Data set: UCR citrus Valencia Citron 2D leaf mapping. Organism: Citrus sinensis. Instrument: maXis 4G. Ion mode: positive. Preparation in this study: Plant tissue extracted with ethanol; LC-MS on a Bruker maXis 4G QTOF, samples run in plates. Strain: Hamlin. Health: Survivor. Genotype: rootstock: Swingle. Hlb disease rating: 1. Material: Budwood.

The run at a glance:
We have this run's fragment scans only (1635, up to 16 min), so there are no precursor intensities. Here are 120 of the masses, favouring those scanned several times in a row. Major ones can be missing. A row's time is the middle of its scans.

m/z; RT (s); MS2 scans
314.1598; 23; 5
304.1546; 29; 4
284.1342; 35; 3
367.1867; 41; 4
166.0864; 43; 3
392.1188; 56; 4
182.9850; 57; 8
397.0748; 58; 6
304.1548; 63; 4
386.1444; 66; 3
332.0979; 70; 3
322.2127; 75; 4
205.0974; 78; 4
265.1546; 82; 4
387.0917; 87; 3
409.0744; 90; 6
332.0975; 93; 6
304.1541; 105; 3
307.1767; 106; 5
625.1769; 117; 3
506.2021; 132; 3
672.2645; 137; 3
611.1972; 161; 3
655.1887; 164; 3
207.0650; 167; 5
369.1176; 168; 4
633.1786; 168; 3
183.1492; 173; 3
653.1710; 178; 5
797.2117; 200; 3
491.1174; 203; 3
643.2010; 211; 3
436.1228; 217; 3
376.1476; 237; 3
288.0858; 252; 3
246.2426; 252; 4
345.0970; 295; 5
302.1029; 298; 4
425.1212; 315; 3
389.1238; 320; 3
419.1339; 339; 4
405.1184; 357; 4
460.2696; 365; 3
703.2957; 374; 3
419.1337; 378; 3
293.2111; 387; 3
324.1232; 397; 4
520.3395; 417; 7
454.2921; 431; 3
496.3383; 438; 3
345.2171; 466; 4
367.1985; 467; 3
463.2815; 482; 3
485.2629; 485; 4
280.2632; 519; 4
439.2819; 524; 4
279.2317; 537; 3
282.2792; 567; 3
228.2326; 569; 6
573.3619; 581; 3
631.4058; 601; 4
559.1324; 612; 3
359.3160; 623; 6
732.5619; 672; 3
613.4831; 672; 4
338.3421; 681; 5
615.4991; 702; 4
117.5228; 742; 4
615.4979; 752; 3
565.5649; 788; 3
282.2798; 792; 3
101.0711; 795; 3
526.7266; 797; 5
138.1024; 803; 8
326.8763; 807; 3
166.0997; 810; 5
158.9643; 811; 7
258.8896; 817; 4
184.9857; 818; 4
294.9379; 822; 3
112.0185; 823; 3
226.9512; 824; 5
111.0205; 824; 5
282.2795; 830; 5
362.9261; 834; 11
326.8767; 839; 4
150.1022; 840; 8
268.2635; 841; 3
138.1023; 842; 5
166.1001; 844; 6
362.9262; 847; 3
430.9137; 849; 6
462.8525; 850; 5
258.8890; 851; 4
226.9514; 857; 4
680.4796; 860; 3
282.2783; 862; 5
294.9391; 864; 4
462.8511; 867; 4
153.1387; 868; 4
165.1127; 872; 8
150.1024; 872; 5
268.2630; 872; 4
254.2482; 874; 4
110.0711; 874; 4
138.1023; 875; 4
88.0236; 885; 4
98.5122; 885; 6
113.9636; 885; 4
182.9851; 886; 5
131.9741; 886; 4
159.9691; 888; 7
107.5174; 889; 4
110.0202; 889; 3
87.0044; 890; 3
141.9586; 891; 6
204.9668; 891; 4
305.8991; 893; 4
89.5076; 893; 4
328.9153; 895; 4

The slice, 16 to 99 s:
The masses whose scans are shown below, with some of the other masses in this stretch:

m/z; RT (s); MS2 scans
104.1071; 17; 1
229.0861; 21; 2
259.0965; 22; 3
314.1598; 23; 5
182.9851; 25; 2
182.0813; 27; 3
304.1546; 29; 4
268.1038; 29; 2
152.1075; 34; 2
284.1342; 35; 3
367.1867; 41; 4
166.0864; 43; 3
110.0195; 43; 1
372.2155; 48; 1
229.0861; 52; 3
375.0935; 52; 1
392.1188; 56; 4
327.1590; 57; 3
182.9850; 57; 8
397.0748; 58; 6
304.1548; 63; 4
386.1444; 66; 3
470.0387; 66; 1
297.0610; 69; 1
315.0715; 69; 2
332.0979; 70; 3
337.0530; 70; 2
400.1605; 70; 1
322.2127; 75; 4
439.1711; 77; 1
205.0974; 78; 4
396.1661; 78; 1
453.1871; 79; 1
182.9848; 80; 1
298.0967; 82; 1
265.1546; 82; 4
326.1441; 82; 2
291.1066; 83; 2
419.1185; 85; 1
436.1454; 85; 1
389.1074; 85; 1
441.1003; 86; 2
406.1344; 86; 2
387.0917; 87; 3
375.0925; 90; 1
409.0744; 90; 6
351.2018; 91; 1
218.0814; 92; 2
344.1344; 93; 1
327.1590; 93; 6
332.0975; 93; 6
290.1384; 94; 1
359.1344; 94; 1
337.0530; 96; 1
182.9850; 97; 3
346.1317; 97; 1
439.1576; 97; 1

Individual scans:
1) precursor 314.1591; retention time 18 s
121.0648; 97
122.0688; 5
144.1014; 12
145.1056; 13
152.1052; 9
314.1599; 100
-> C15H24NO6+; most likely C15H23NO6 as [M+H]+. No structure assigned. Estimated probability 0.95.
Structure candidates for C15H23NO6 [M+H]+, most likely first: CNCCc1ccc(OC2OC(CO)C(O)C(O)C2O)cc1 (in silico) (0.19); not listed (0.81)
Peak formulas, by exact mass: 314.1599 precursor; 144.1014 C7H14NO2+ (C8H10O4 lost); 121.0648 C8H9O+ (C7H15NO5 lost)

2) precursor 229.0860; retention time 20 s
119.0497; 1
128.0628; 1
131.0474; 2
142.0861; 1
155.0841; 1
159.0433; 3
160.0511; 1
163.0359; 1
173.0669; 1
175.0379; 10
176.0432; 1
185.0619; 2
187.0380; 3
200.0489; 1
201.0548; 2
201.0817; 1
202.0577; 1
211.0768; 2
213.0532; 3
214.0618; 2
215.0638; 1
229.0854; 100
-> Ion formula C14H13O3+; adduct and structure open. Estimated probability 0.99.
Peak formulas, by exact mass: 229.0854 precursor; 213.0532 C13H9O3+ (CH4 lost); 211.0768 C14H11O2+ (H2O lost); 201.0548 C12H9O3+ (C2H4 lost); 187.0380 C11H7O3+ (C3H6 lost); 175.0379 C10H7O3+ (C4H6 lost); 159.0433 C10H7O2+ (C4H6O lost); 155.0841 C12H11+ (C2H2O3 lost); 119.0497 C8H7O+ (C6H6O2 lost)

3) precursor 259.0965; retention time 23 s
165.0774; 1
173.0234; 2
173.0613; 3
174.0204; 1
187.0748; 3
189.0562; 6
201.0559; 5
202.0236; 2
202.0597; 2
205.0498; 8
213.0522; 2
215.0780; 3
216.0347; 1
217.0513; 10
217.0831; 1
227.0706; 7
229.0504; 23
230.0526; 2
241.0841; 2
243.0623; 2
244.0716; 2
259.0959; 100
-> Ion formula C15H15O4+; adduct and structure open. Estimated probability 1.00.
Peak formulas, by exact mass: 259.0959 precursor; 241.0841 C15H13O3+ (H2O lost); 229.0504 C13H9O4+ (C2H6 lost); 227.0706 C14H11O3+ (CH4O lost); 217.0513 C12H9O4+ (C3H6 lost); 205.0498 C11H9O4+ (C4H6 lost); 201.0559 C12H9O3+ (C3H6O lost); 189.0562 C11H9O3+ (C4H6O lost); 187.0748 C12H11O2+ (C3H4O2 lost)

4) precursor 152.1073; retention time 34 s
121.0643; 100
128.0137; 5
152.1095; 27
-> Ion formula C9H14NO+; adduct and structure open. Estimated probability 1.00.
Peak formulas, by exact mass: 121.0643 C8H9O+ (CH5N lost)

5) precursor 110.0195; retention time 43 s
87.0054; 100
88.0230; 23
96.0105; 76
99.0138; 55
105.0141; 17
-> Reads as inorganic or metal-containing ion. This scan alone may not settle the call. Estimated probability 0.80.

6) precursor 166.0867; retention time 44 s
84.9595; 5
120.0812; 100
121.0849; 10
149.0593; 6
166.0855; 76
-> Phenylalanine, NC(Cc1ccccc1)C(=O)O; C9H11NO2, [M+H]+. No standard was run. Estimated probability 0.93. Likely class: Carboxylic acids and derivatives.
Structure candidates for C9H11NO2 [M+H]+, most likely first: Phenylalanine, NC(Cc1ccccc1)C(=O)O (0.93); not listed (0.07)
Peak formulas, by exact mass: 166.0855 precursor; 149.0593 C9H9O2+ (NH3 lost); 120.0812 C8H10N+ phenylalanine immonium

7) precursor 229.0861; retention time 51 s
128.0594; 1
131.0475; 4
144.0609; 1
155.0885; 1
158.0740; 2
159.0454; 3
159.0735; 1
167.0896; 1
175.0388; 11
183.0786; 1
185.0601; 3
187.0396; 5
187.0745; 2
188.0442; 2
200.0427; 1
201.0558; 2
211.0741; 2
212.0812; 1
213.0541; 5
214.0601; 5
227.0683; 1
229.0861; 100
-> C14H13O3+; most likely C14H12O3 as [M+H]+. No structure assigned. Estimated probability 0.94.
Structure candidates for C14H12O3 [M+H]+, most likely first: Seselin, CC1(C)C=Cc2c(ccc3ccc(=O)oc23)O1 (0.19); Xanthyletin, CC1(C)C=Cc2cc3ccc(=O)oc3cc2O1 (0.11); not listed (0.70)
Peak formulas, by exact mass: 229.0861 precursor; 213.0541 C13H9O3+ (CH4 lost); 211.0741 C14H11O2+ (H2O lost); 201.0558 C12H9O3+ (C2H4 lost); 187.0745 C12H11O2+ (C2H2O lost); 187.0396 C11H7O3+ (C3H6 lost); 185.0601 C12H9O2+ (C2H4O lost); 175.0388 C10H7O3+ (C4H6 lost); 159.0454 C10H7O2+ (C4H6O lost)

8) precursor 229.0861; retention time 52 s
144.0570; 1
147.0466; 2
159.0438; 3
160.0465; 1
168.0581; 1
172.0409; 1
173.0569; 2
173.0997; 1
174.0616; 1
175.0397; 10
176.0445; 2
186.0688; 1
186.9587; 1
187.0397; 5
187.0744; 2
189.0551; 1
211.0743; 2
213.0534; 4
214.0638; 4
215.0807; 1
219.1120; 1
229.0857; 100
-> Ion formula C14H13O3+; adduct and structure open. Estimated probability 1.00.
Peak formulas, by exact mass: 229.0857 precursor; 213.0534 C13H9O3+ (CH4 lost); 211.0743 C14H11O2+ (H2O lost); 189.0551 C11H9O3+ (C3H4 lost); 187.0744 C12H11O2+ (C2H2O lost); 187.0397 C11H7O3+ (C3H6 lost); 175.0397 C10H7O3+ (C4H6 lost); 159.0438 C10H7O2+ (C4H6O lost)

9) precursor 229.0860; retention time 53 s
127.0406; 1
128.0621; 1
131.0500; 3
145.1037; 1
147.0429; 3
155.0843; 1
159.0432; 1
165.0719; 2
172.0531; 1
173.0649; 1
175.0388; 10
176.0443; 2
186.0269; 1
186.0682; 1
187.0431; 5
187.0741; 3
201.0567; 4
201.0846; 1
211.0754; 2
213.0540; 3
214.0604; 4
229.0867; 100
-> C14H13O3+; most likely C14H12O3 as [M+H]+. No structure assigned. Estimated probability 0.93.
Structure candidates for C14H12O3 [M+H]+, most likely first: Seselin, CC1(C)C=Cc2c(ccc3ccc(=O)oc23)O1 (0.19); Xanthyletin, CC1(C)C=Cc2cc3ccc(=O)oc3cc2O1 (0.11); not listed (0.70)
Peak formulas, by exact mass: 229.0867 precursor; 213.0540 C13H9O3+ (CH4 lost); 211.0754 C14H11O2+ (H2O lost); 187.0741 C12H11O2+ (C2H2O lost); 175.0388 C10H7O3+ (C4H6 lost); 159.0432 C10H7O2+ (C4H6O lost); 155.0843 C12H11+ (C2H2O3 lost); 147.0429 C9H7O2+ (C5H6O lost); 131.0500 C9H7O+ (C5H6O2 lost)

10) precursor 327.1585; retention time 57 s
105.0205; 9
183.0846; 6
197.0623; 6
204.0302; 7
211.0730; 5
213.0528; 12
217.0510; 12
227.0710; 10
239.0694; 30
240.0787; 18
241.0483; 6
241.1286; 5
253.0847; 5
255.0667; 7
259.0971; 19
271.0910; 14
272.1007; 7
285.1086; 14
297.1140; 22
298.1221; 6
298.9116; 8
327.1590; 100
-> Ion formula C20H23O4+; adduct and structure open. Estimated probability 0.98.
Structure candidates for C20H22O4 [M+H]+, most likely first: Dentatin, C=CC(C)(C)c1c2c(c(OC)c3ccc(=O)oc13)C=CC(C)(C)O2 (0.26); COc1cc(C=Cc2cc(O)c(CC=C(C)C)c(O)c2)ccc1O (0.12); CC=CCc1c(C=Cc2ccc(O)c(OC)c2)cc(O)cc1OC (0.05); not listed (0.57)
Peak formulas, by exact mass: 327.1590 precursor; 297.1140 C18H17O4+ (C2H6 lost); 259.0971 C15H15O4+ (C5H8 lost); 255.0667 C15H11O4+ (C5H12 lost); 253.0847 C16H13O3+ (C4H10O lost); 241.0483 C14H9O4+ (C6H14 lost); 239.0694 C15H11O3+ (C5H12O lost); 227.0710 C14H11O3+ (C6H12O lost); 217.0510 C12H9O4+ (C8H14 lost); 213.0528 C13H9O3+ (C7H14O lost)

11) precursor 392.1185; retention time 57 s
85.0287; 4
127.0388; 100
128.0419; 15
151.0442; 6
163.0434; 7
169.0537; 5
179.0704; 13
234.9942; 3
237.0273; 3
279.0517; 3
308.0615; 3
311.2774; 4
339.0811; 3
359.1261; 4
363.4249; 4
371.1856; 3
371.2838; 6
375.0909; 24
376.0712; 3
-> C15H22NO11+; most likely C15H18O11 as [M+NH4]+. No structure assigned. Estimated probability 0.93.
Structure candidates for C15H18O11 [M+NH4]+, most likely first: O=C(O)CC(=O)OCC1OC(Oc2cc(O)cc(O)c2)C(O)C(O)C1O (in silico) (0.18); not listed (0.82)
Peak formulas, by exact mass: 375.0909 C15H19O11+ (NH3 lost); 179.0704 C10H11O3+; 127.0388 C6H7O3+; 85.0287 C4H5O2+

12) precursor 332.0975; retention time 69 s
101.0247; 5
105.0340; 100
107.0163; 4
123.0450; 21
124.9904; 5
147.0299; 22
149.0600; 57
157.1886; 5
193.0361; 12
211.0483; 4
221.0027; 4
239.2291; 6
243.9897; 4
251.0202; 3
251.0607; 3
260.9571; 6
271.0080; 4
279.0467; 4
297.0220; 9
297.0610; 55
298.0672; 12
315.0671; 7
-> C13H18NO9+; most likely C13H14O9 as [M+NH4]+. No structure assigned. Estimated probability 0.96.
Structure candidates for C13H14O9 [M+NH4]+, most likely first: 2-benzoyloxy-3,4,5-trihydroxyhexanedioic acid, O=C(OC(C(=O)O)C(O)C(O)C(O)C(=O)O)c1ccccc1 (0.50); O=C(OC(C(O)C(=O)O)C(O)C(O)C(=O)O)c1ccccc1 (in silico) (0.04); not listed (0.46)
Peak formulas, by exact mass: 297.0610 C13H13O8+ (H2O + NH3 lost); 149.0600 C9H9O2+ (C4H9NO7 lost); 147.0299 C5H7O5+ (C8H11NO4 lost); 123.0450 C7H7O2+; 105.0340 C7H5O+; 101.0247 C4H5O3+

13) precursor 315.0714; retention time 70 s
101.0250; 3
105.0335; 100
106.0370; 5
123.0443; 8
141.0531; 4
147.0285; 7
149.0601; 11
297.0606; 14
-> Appears at about the same time as scan 12, and together they fit one molecule, C13H14O9, as [M+NH4]+ there and [M+H]+ here. [M+H]+ of C13H14O9; best candidate, uncertain: 2-benzoyloxy-3,4,5-trihydroxyhexanedioic acid, O=C(OC(C(=O)O)C(O)C(O)C(O)C(=O)O)c1ccccc1. Estimated probability 0.65.
Structure candidates for C13H14O9 [M+H]+, most likely first: 2-benzoyloxy-3,4,5-trihydroxyhexanedioic acid, O=C(OC(C(=O)O)C(O)C(O)C(O)C(=O)O)c1ccccc1 (0.65); not listed (0.35)
Peak formulas, by exact mass: 297.0606 C13H13O8+ (H2O lost); 149.0601 C9H9O2+ (C4H6O7 lost); 147.0285 C5H7O5+ (C8H8O4 lost); 123.0443 C7H7O2+ (C6H8O7 lost); 105.0335 C7H5O+

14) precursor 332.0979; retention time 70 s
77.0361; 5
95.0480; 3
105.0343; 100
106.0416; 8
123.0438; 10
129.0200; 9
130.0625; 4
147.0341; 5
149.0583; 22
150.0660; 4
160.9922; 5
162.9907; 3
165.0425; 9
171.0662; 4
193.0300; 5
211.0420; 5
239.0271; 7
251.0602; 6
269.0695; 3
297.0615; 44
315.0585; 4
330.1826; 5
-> Comes out with scan 13, and the two masses fit one molecule, C13H14O9, as [M+H]+ there and [M+NH4]+ here. That would make the ion C13H18NO9+.
Structure candidates for C13H14O9 [M+NH4]+, most likely first: 2-benzoyloxy-3,4,5-trihydroxyhexanedioic acid, O=C(OC(C(=O)O)C(O)C(O)C(O)C(=O)O)c1ccccc1 (0.50); O=C(OC(C(O)C(=O)O)C(O)C(O)C(=O)O)c1ccccc1 (in silico) (0.04); not listed (0.46)
Peak formulas, by exact mass: 297.0615 C13H13O8+ (H2O + NH3 lost); 171.0662 C8H11O4+ (C5H7NO5 lost); 149.0583 C9H9O2+ (C4H9NO7 lost); 123.0438 C7H7O2+; 105.0343 C7H5O+

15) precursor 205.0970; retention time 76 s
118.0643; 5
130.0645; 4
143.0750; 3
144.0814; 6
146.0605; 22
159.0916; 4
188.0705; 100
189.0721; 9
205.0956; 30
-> [M+H]+, C11H12N2O2, NC(Cc1c[nH]c2ccccc12)C(=O)O, Tryptophan [level 2] Alternative with the same formula: O=C(O)CNCc1c[nH]c2ccccc12. Class: Organoheterocyclic compounds > Indoles and derivatives.
Peak formulas, by exact mass: 205.0956 precursor; 188.0705 C11H10NO2+ (NH3 lost); 159.0916 C10H11N2+ (CH2O2 lost); 146.0605 C9H8NO+ (C2H5NO lost); 144.0814 C10H10N+ (CH3NO2 lost); 118.0643 C8H8N+ (C3H5NO2 lost)

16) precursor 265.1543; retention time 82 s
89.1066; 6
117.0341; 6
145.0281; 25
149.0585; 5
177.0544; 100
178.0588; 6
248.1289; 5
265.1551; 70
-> Feruloylputrescine, COc1cc(C=CC(=O)NCCCCN)ccc1O; C14H20N2O3, [M+H]+. No standard was run. Estimated probability 0.99. Likely class: Cinnamic acids and derivatives.
Structure candidates for C14H20N2O3 [M+H]+, most likely first: Feruloylputrescine, COc1cc(C=CC(=O)NCCCCN)ccc1O (0.99); not listed (0.01)
Peak formulas, by exact mass: 265.1551 precursor; 248.1289 C14H18NO3+ (NH3 lost); 177.0544 C10H9O3+ feruloyl acylium; 149.0585 C9H9O2+ (piece *C=Cc1ccc(O)c(OC)c1); 145.0281 C9H5O2+; 117.0341 C8H5O+ (C6H16N2O2 lost); 89.1066 C4H13N2+ (piece *NCCCCN)

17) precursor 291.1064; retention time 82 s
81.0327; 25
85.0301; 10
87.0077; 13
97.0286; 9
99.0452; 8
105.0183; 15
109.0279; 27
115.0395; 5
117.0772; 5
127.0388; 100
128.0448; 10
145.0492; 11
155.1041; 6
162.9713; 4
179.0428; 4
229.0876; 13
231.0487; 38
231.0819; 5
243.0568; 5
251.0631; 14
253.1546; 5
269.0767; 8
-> Ion formula C12H19O8+; adduct and structure open. Estimated probability 1.00. Likely class: Organooxygen compounds.
Structure candidates for C12H20O9 [M+H-H2O]+, most likely first: CC(C)OC1OC(COC(=O)CC(=O)O)C(O)C(O)C1O (in silico) (0.18); not listed (0.82)
Peak formulas, by exact mass: 231.0487 C9H11O7+ (C3H8O lost); 145.0492 C6H9O4+ (C6H10O4 lost); 127.0388 C6H7O3+ (C6H12O5 lost); 115.0395 C5H7O3+ (C7H12O5 lost); 109.0279 C6H5O2+ (C6H14O6 lost); 105.0183 C3H5O4+ (C9H14O4 lost); 99.0452 C5H7O2+ (C7H12O6 lost); 97.0286 C5H5O2+ (C7H14O6 lost); 87.0077 C3H3O3+; 81.0327 C5H5O+

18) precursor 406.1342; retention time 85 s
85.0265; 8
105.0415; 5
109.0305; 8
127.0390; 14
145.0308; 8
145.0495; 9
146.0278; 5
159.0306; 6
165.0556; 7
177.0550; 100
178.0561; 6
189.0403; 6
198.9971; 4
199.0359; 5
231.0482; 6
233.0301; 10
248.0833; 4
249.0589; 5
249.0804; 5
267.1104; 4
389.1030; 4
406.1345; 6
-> No confident formula. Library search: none.

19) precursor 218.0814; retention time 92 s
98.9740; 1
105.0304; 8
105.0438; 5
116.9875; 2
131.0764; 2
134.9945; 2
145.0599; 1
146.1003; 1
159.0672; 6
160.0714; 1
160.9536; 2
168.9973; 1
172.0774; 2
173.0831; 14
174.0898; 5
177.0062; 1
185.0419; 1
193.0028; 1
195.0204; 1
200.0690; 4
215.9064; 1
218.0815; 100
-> [M+H]+ of C12H11NO3; best candidate, uncertain: 2-(1-methyl-4-oxoquinolin-2-yl)acetic acid, Cn1c(CC(=O)O)cc(=O)c2ccccc21. This scan alone may not settle the call. Estimated probability 0.51.
Structure candidates for C12H11NO3 [M+H]+, most likely first: 2-(1-methyl-4-oxoquinolin-2-yl)acetic acid, Cn1c(CC(=O)O)cc(=O)c2ccccc21 (0.51); 2-(1-methyl-2-oxoquinolin-4-yl)acetic acid, Cn1c(=O)cc(CC(=O)O)c2ccccc21 (0.06); not listed (0.43)
Peak formulas, by exact mass: 218.0815 precursor; 200.0690 C12H10NO2+ (H2O lost); 174.0898 C11H12NO+ (CO2 lost)

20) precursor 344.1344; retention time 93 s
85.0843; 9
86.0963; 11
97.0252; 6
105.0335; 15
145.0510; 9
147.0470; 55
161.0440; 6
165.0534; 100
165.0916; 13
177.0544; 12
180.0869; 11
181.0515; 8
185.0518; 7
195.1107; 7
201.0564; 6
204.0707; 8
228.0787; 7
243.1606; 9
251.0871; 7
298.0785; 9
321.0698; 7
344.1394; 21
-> Ion formula probably C15H22NO8+. Estimated probability 0.89.
Structure candidates for C15H18O8 [M+NH4]+, most likely first: Coumaroyl Hexoside, O=C(C=Cc1ccc(O)cc1)OC1OC(CO)C(O)C(O)C1O (0.05); O=C(O)C=Cc1ccc(OC2OC(CO)C(O)C(O)C2O)cc1 (0.05); not listed (0.90)
Peak formulas, by exact mass: 201.0564 C12H9O3+; 180.0869 C6H14NO5+ (C9H8O3 lost); 177.0544 C10H9O3+ (C5H13NO5 lost); 165.0916 C10H13O2+ (C5H9NO6 lost); 165.0534 C9H9O3+ (C6H13NO5 lost); 161.0440 C6H9O5+ (C9H13NO3 lost); 105.0335 C7H5O+

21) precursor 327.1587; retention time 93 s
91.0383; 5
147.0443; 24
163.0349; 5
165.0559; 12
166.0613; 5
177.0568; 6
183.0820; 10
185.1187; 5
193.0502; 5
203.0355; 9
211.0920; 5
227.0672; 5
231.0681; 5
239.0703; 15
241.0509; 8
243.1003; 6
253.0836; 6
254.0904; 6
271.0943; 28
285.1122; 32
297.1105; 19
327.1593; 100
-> C20H23O4+; most likely C20H22O4 as [M+H]+. No structure assigned. Estimated probability 0.73.
Peak formulas, by exact mass: 327.1593 precursor; 297.1105 C18H17O4+ (C2H6 lost); 285.1122 C17H17O4+ (C3H6 lost); 271.0943 C16H15O4+ (C4H8 lost); 253.0836 C16H13O3+ (C4H10O lost); 243.1003 C15H15O3+ (C5H8O lost); 241.0509 C14H9O4+ (C6H14 lost); 239.0703 C15H11O3+ (C5H12O lost); 203.0355 C11H7O4+ (C9H16 lost); 193.0502 C10H9O4+ (C10H14 lost); 185.1187 C10H17O3+ (C10H6O lost); 165.0559 C9H9O3+ (C11H14O lost); 147.0443 C9H7O2+ (C11H16O2 lost); 91.0383 C3H7O3+

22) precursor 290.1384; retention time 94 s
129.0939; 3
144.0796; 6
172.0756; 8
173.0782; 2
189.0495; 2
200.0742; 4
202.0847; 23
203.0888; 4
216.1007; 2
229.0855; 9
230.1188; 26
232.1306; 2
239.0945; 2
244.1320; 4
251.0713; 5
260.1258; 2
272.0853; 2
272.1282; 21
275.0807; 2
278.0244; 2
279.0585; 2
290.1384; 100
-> C16H20NO4+; most likely C16H19NO4 as [M+H]+. No structure assigned. Estimated probability 0.94. Likely class: Quinolines and derivatives.
Peak formulas, by exact mass: 290.1384 precursor; 272.1282 C16H18NO3+ (H2O lost); 260.1258 C15H18NO3+ (CH2O lost); 244.1320 C15H18NO2+ (CH2O2 lost); 230.1188 C14H16NO2+ (C2H4O2 lost); 229.0855 C14H13O3+ (C2H7NO lost); 216.1007 C13H14NO2+ (C3H6O2 lost); 202.0847 C12H12NO2+ (C4H8O2 lost); 172.0756 C11H10NO+ (C5H10O3 lost); 144.0796 C10H10N+ (C6H10O4 lost)

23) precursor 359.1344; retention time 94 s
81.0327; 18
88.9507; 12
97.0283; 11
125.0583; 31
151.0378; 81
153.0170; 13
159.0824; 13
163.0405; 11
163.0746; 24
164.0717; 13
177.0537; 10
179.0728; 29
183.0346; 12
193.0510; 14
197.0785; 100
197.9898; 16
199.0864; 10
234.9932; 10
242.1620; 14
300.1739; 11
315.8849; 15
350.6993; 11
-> C16H23O9+; most likely C16H22O9 as [M+H]+. No structure assigned. Much of the strong signal is not assigned to this ion.

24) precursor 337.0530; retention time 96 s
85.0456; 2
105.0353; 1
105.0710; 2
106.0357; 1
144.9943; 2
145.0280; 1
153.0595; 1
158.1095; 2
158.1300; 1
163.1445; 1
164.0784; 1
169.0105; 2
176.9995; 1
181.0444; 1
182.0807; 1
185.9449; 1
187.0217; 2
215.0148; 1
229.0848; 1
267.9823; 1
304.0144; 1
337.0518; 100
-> Ion formula C13H14NaO9+; adduct and structure open. Another ion of the same compound would help confirm this.

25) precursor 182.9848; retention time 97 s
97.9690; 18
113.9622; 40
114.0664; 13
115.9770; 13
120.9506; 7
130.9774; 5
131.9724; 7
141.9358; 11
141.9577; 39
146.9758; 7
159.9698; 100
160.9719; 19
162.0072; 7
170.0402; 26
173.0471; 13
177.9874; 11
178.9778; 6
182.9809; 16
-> Reads as inorganic or metal-containing ion. Estimated probability 0.80.

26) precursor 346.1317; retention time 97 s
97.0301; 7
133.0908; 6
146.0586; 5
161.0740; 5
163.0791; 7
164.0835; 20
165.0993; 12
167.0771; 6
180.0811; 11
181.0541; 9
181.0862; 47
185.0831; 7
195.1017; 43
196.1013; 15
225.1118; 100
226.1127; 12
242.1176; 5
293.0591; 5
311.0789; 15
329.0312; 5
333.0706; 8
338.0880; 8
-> Ion formula probably C15H24NO6S+. Estimated probability 0.61.
Structure candidates for C15H23NO6S [M+H]+, most likely first: COc1cc(C(CCO)SCC(N)C(=O)O)cc(OC)c1OC (in silico) (0.16); not listed (0.84)
Peak formulas, by exact mass: 242.1176 C15H16NO2+; 225.1118 C12H17O4+ (C3H7NO2S lost); 196.1013 C7H18NO3S+ (C8H6O3 lost); 195.1017 C11H15O3+ (C4H9NO3S lost); 181.0862 C10H13O3+ (C5H11NO3S lost); 181.0541 C6H13O4S+ (C9H11NO2 lost); 180.0811 C13H10N+; 163.0791 C7H15O2S+ (C8H9NO4 lost); 146.0586 C9H8NO+

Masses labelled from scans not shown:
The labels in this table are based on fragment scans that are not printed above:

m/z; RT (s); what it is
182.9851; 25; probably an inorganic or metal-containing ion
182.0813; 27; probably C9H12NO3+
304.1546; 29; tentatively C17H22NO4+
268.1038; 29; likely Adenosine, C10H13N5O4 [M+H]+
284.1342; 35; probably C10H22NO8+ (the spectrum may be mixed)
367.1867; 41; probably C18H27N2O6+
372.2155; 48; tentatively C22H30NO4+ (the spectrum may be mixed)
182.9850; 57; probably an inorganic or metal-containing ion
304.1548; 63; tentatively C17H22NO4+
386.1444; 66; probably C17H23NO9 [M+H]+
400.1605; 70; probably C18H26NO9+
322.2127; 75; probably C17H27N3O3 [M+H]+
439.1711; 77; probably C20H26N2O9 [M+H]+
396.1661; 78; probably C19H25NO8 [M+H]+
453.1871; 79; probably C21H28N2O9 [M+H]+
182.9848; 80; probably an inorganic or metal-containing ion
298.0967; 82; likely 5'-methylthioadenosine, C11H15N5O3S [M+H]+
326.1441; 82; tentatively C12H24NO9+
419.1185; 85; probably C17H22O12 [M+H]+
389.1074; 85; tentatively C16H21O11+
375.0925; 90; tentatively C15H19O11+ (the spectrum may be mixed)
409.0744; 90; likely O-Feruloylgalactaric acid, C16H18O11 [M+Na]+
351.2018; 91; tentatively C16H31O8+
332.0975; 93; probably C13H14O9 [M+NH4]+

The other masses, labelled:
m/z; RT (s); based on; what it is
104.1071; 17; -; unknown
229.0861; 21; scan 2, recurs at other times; C14H13O3+ (perhaps background, or a peak's tail)
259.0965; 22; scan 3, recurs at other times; C15H15O4+ (perhaps background, or a peak's tail)
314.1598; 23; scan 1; probably C15H23NO6 [M+H]+
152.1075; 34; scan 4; C9H14NO+
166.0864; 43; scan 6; Phenylalanine, C9H11NO2 [M+H]+
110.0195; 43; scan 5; probably an inorganic or metal-containing ion
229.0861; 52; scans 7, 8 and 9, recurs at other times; probably C14H12O3 [M+H]+ (perhaps background, or a peak's tail)
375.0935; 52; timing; probably [M+H]+ of the molecule that gives 392.1188 (C15H18O11)
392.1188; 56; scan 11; probably C15H18O11 [M+NH4]+
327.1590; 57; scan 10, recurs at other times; C20H23O4+ (perhaps background, or a peak's tail)
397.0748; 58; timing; probably [M+Na]+ of the molecule that gives 392.1188 (C15H18O11)
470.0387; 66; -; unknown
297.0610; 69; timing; probably [M+H-H2O]+ of the molecule that gives 315.0715 (C13H14O9)
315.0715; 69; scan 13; tentatively 2-benzoyloxy-3,4,5-trihydroxyhexanedioic acid, C13H14O9 [M+H]+
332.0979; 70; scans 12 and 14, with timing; probably [M+NH4]+ of the molecule that gives 315.0715 (C13H14O9)
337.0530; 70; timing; probably [M+Na]+ of the molecule that gives 315.0715 (C13H14O9)
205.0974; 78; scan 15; putatively Tryptophan or an isomer, C11H12N2O2 [M+H]+
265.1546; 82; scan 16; Feruloylputrescine, C14H20N2O3 [M+H]+
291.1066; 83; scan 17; C12H19O8+
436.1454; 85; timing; probably [M+NH4]+ of the molecule that gives 419.1185 (C17H22O12)
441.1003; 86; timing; probably [M+Na]+ of the molecule that gives 419.1185 (C17H22O12)
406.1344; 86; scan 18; unknown
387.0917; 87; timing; probably [M+H]+ of the molecule that gives 409.0744 (likely O-Feruloylgalactaric acid)
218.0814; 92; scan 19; tentatively 2-(1-methyl-4-oxoquinolin-2-yl)acetic acid, C12H11NO3 [M+H]+
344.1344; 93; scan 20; tentatively C15H22NO8+
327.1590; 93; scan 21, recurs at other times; probably C20H22O4 [M+H]+ (perhaps background, or a peak's tail)
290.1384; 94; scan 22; probably C16H19NO4 [M+H]+
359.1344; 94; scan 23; probably C16H22O9 [M+H]+ (the spectrum may be mixed)
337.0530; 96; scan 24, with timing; probably [M+Na]+ of the molecule that gives 332.0975 (C13H14O9)
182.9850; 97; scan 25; probably an inorganic or metal-containing ion
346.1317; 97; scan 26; tentatively C15H24NO6S+
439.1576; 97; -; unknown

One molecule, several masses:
- At 56 s, 3 masses probably come from one molecule, C15H18O11: 392.1188 [M+NH4]+, 375.0935 [M+H]+ and 397.0748 [M+Na]+.
- At 69 s, 4 masses probably come from one molecule, tentatively 2-benzoyloxy-3,4,5-trihydroxyhexanedioic acid (C13H14O9): 315.0715 [M+H]+, 337.0530 [M+Na]+, 332.0979 [M+NH4]+ and 297.0610 [M+H-H2O]+.
- At 85 s, 3 masses probably come from one molecule, C17H22O12: 419.1185 [M+H]+, 441.1003 [M+Na]+ and 436.1454 [M+NH4]+.
- At 90 s, 2 masses probably come from one molecule, likely O-Feruloylgalactaric acid (C16H18O11): 409.0744 [M+Na]+ and 387.0917 [M+H]+.
- At 93 s, 2 masses probably come from one molecule, C13H14O9: 332.0975 [M+NH4]+ and 337.0530 [M+Na]+.